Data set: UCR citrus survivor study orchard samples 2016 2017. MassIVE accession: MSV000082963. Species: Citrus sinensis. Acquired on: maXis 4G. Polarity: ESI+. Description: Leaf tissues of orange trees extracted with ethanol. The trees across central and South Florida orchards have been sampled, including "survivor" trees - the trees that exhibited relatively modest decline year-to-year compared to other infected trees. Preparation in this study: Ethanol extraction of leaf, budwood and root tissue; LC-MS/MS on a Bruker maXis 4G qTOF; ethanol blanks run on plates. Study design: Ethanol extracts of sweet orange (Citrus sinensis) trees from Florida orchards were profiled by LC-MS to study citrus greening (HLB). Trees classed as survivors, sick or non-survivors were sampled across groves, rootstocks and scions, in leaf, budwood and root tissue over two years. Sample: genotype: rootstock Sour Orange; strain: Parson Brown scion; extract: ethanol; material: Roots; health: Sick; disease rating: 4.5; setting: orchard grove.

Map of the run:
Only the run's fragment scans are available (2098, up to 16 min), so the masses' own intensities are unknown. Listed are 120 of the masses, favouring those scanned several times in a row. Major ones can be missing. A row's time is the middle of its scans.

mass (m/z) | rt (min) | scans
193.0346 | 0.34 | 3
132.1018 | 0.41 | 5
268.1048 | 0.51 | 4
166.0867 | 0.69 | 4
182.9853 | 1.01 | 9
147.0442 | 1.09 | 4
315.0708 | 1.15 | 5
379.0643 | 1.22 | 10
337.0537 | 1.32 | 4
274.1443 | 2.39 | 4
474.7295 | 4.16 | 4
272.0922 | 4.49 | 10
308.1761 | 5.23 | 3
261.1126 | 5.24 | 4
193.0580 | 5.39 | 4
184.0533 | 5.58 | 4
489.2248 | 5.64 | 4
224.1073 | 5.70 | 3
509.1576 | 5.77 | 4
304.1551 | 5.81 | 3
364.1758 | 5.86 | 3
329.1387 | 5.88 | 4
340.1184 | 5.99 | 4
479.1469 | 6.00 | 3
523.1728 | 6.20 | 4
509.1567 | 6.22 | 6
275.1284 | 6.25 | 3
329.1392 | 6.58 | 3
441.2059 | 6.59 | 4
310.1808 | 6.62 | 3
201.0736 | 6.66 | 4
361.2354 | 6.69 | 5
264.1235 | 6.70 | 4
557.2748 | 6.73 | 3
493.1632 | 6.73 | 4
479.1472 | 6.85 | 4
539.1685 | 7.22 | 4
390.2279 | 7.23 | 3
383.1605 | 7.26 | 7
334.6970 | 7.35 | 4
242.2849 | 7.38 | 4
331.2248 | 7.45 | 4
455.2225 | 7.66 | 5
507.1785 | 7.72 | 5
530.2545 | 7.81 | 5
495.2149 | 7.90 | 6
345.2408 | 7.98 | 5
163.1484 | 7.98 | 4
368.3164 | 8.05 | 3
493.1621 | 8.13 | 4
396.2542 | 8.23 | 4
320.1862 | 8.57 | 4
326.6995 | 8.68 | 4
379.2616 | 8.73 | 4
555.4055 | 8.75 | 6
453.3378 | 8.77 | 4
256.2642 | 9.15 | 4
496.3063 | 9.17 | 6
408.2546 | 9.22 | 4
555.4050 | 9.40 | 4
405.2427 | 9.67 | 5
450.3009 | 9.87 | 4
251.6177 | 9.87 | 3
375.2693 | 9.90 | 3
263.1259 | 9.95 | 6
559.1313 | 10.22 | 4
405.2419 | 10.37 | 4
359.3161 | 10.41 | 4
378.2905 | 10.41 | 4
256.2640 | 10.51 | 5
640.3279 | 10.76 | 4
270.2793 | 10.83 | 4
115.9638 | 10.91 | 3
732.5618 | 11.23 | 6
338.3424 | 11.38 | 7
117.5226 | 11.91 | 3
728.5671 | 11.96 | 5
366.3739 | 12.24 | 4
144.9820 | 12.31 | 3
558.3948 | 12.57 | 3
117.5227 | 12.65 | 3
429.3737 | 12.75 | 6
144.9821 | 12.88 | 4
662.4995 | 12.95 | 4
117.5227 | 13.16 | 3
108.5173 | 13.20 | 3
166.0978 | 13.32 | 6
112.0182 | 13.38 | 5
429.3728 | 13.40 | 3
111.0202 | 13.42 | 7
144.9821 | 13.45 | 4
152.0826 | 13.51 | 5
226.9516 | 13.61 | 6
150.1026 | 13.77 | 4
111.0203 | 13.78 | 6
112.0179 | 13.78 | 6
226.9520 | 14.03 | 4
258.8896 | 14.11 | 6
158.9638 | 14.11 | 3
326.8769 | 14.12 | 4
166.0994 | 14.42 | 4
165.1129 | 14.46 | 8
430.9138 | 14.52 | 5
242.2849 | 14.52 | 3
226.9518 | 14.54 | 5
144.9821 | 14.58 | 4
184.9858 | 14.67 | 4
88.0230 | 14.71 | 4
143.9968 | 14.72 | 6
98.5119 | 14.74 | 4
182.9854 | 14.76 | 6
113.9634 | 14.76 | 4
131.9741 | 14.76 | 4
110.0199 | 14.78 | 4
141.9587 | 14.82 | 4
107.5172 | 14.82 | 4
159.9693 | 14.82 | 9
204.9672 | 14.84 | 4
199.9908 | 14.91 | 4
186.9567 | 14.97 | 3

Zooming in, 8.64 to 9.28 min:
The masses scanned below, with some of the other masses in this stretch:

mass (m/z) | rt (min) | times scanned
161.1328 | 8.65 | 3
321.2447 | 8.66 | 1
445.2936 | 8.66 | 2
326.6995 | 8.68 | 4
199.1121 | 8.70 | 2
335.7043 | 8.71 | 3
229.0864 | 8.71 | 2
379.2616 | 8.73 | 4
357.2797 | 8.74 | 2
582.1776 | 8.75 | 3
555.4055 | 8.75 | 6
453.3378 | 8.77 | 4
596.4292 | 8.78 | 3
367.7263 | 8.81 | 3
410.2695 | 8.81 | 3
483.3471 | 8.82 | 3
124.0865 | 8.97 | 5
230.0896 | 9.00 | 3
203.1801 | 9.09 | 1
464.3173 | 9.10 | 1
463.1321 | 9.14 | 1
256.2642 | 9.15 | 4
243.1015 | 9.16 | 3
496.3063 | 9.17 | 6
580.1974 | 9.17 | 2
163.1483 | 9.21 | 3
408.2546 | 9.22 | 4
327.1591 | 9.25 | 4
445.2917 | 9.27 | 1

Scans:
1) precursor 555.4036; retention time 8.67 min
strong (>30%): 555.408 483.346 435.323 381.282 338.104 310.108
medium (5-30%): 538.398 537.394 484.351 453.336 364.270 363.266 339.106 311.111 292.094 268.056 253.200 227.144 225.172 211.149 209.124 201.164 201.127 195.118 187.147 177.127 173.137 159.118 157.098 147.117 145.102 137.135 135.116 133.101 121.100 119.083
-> Best ion formula, uncertain: C35H55O5+. This scan alone may not settle the call.
Peak assignments:
  121.100: C9H13+
  133.101: C10H13+
  135.116: C10H15+
  145.102: C11H13+
  147.117: C11H15+
  177.127: C12H17O+
  187.147: C14H19+
  195.118: C15H15+
  201.127: C14H17O+
  201.164: C15H21+
  211.149: C16H19+
  227.144: C16H19O+
  363.266: C26H35O+
  435.323: C30H43O2+
  453.336: C30H45O3+
  483.346: C31H47O4+ (C4H8O lost)
  537.394: C35H53O4+ (H2O lost)
  555.408: precursor

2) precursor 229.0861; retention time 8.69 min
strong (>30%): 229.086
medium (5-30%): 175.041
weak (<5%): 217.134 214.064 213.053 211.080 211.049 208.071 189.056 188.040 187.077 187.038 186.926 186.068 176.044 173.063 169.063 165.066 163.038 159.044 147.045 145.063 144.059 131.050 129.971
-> Ion formula C14H13O3+; adduct and structure open. This scan alone may not settle the call.

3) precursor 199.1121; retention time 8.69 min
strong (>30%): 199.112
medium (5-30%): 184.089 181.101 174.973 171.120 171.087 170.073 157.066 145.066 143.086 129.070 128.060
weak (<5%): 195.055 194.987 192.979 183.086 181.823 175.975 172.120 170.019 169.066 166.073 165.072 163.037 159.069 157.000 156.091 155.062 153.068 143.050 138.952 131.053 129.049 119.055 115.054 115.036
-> Best ion formula, uncertain: C14H15O+.
Peak assignments:
  115.054: C9H7+ (C5H8O lost)
  129.070: C10H9+ (C4H6O lost)
  143.050: C10H7O+ (C4H8 lost)
  143.086: C11H11+ (C3H4O lost)
  145.066: C10H9O+ (C4H6 lost)
  153.068: C12H9+ (C2H6O lost)
  157.066: C11H9O+ (C3H6 lost)
  169.066: C12H9O+ (C2H6 lost)
  181.101: C14H13+ (H2O lost)
  199.112: precursor
Candidates for C14H14O [M+H]+, with the chance of each:
  3,9-dimethyl-3,4-dihydrodibenzofuran, Cc1cccc2oc3c(c12)C=CC(C)C3 0.13
  C=C1CCC2(C)c3ccccc3C(=O)C12 0.04
  3,3-dimethyl-4H-dibenzofuran, CC1(C)C=Cc2c(oc3ccccc23)C1 0.04
  something else 0.79

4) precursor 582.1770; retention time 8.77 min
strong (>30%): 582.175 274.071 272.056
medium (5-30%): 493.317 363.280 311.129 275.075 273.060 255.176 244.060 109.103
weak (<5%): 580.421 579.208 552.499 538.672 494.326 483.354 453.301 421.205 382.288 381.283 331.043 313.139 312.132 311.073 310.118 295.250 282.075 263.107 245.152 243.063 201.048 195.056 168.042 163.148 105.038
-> Best ion formula, uncertain: C33H28NO9+. This scan alone may not settle the call.
Peak assignments:
  243.063: C14H11O4+
  244.060: C13H10NO4+
  263.107: C18H15O2+
  272.056: C14H10NO5+
  274.071: C14H12NO5+
  282.075: C16H12NO4+
  311.129: C19H19O4+
  331.043: C16H11O8+
  582.175: precursor

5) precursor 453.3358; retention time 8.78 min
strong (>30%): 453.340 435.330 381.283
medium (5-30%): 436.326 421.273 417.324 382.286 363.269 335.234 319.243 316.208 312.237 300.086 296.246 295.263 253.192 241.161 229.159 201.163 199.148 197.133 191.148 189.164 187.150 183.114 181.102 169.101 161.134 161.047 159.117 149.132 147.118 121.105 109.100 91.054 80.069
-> Fragments with one fitting formula: 159.117 C12H15+, 149.132 C11H17+, 147.118 C11H15+, 91.054 C7H7+.

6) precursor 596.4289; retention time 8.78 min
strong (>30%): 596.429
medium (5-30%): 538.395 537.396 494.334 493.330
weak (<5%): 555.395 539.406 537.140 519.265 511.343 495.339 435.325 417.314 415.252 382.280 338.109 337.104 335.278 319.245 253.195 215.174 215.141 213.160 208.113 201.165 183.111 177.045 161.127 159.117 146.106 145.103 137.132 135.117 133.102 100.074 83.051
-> Fragments with one fitting formula: 159.117 C12H15+, 135.117 C10H15+.

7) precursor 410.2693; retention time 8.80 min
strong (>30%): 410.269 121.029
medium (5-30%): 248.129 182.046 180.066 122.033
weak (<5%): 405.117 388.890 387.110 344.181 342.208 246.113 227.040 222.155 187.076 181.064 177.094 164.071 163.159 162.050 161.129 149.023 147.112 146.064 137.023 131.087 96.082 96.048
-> Best ion formula, uncertain: C26H36NO3+.
Peak assignments:
  121.029: C7H5O2+
  137.023: C7H5O3+
  149.023: C8H5O3+
  164.071: C9H10NO2+
  180.066: C9H10NO3+
  246.113: C14H16NO3+
  248.129: C14H18NO3+
  342.208: C21H28NO3+ (C5H8 lost)
  410.269: precursor

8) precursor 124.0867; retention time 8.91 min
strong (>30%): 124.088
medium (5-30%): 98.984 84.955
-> Ion formula C6H10N3+; adduct and structure open. This scan alone may not settle the call.

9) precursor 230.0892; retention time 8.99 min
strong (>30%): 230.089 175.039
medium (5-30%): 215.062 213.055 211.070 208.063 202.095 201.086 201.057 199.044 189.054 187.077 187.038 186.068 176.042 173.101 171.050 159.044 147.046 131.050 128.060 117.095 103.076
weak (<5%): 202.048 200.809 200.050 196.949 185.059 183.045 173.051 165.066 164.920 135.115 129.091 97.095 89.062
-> Ion C14H13O3+, likely [M+H]+ of C14H12O3; structure open. The selected precursor is its M+1 isotope peak.

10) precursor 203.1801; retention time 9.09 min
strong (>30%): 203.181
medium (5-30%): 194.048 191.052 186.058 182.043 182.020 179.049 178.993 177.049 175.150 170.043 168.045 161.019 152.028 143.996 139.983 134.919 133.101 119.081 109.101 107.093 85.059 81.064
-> Fragments with one fitting formula: 133.101 C10H13+, 109.101 C8H13+.

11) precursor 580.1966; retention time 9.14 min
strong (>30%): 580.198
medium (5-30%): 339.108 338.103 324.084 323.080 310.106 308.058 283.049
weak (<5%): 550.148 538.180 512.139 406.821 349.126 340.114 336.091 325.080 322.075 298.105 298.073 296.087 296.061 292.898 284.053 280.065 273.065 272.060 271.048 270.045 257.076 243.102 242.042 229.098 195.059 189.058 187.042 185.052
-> Ion C34H30NO8+, likely [M+H]+ of C34H29NO8; structure open.
Peak assignments:
  243.102: C15H15O3+
  284.053: C15H10NO5+
  308.058: C17H10NO5+
  310.106: C18H16NO4+
  338.103: C19H16NO5+
  339.108: C16H19O8+
  349.126: C18H21O7+
  550.148: C32H24NO8+ (C2H6 lost)
  580.198: precursor

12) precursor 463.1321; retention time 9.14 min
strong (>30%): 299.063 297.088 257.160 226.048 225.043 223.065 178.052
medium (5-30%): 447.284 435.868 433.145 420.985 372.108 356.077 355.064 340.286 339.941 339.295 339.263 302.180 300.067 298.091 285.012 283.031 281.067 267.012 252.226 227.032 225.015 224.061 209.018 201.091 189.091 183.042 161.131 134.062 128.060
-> Reads as siloxane background ion.

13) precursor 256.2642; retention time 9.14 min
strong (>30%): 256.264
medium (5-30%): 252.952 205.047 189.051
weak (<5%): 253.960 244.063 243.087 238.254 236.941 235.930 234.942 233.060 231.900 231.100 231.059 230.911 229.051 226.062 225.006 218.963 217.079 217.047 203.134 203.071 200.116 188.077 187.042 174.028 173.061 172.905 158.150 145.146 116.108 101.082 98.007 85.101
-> Best ion formula, uncertain: C16H34NO+. This scan alone may not settle the call.

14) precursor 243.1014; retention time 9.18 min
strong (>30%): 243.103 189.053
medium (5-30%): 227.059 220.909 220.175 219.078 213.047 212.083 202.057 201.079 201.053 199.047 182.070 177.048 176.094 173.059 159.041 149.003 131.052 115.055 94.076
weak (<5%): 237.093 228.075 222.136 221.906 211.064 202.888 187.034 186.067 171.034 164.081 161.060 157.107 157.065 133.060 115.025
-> Ion formula C15H15O3+; adduct and structure open.

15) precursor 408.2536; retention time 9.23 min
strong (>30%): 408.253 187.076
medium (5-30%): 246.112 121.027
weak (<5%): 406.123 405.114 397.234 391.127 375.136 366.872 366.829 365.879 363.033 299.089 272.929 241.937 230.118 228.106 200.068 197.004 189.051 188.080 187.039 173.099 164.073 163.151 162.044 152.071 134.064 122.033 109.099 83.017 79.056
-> Best ion formula, uncertain: C26H34NO3+. This scan alone may not settle the call.
Peak assignments:
  121.027: C7H5O2+
  152.071: C8H10NO2+
  187.039: C11H7O3+
  187.076: C12H11O2+
  230.118: C14H16NO2+
  246.112: C14H16NO3+
  408.253: precursor

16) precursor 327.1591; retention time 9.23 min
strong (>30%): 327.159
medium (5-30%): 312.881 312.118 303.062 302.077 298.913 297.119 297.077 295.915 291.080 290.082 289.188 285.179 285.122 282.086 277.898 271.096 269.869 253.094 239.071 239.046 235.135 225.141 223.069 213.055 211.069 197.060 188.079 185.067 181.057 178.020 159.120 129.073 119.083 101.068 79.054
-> Best ion formula, uncertain: C20H23O4+. Some main peaks are unassigned, so the spectrum may be mixed.

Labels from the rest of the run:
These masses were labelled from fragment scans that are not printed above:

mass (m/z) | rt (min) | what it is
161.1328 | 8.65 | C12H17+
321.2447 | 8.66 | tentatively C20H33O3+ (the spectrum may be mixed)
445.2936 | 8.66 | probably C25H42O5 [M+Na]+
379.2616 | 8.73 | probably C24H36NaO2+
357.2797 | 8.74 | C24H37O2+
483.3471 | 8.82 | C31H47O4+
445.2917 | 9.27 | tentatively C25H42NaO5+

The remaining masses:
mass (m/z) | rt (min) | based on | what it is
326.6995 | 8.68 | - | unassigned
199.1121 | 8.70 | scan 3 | tentatively C14H15O+
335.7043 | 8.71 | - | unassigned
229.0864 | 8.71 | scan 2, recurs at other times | probably C14H13O3+ (perhaps background, or a peak's tail)
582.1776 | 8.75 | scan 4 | tentatively C33H28NO9+
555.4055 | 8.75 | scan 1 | tentatively C35H55O5+
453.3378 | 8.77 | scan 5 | unassigned
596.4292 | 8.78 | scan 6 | unassigned
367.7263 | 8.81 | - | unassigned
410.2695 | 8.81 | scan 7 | tentatively C26H36NO3+
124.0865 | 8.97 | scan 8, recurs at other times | probably C6H10N3+ (perhaps background, or a peak's tail)
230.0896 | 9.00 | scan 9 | perhaps an isotope peak of C14H13O3+
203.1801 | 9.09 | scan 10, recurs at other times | unassigned (perhaps background, or a peak's tail)
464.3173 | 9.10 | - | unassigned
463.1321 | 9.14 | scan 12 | probably a siloxane background ion
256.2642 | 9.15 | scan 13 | tentatively C16H34NO+
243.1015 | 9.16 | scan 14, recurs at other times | probably C15H15O3+ (perhaps background, or a peak's tail)
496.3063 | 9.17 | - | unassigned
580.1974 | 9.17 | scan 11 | probably C34H29NO8 [M+H]+
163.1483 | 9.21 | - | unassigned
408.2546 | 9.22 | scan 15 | tentatively C26H34NO3+
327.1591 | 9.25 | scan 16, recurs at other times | tentatively C20H23O4+ (the spectrum may be mixed) (perhaps background, or a peak's tail)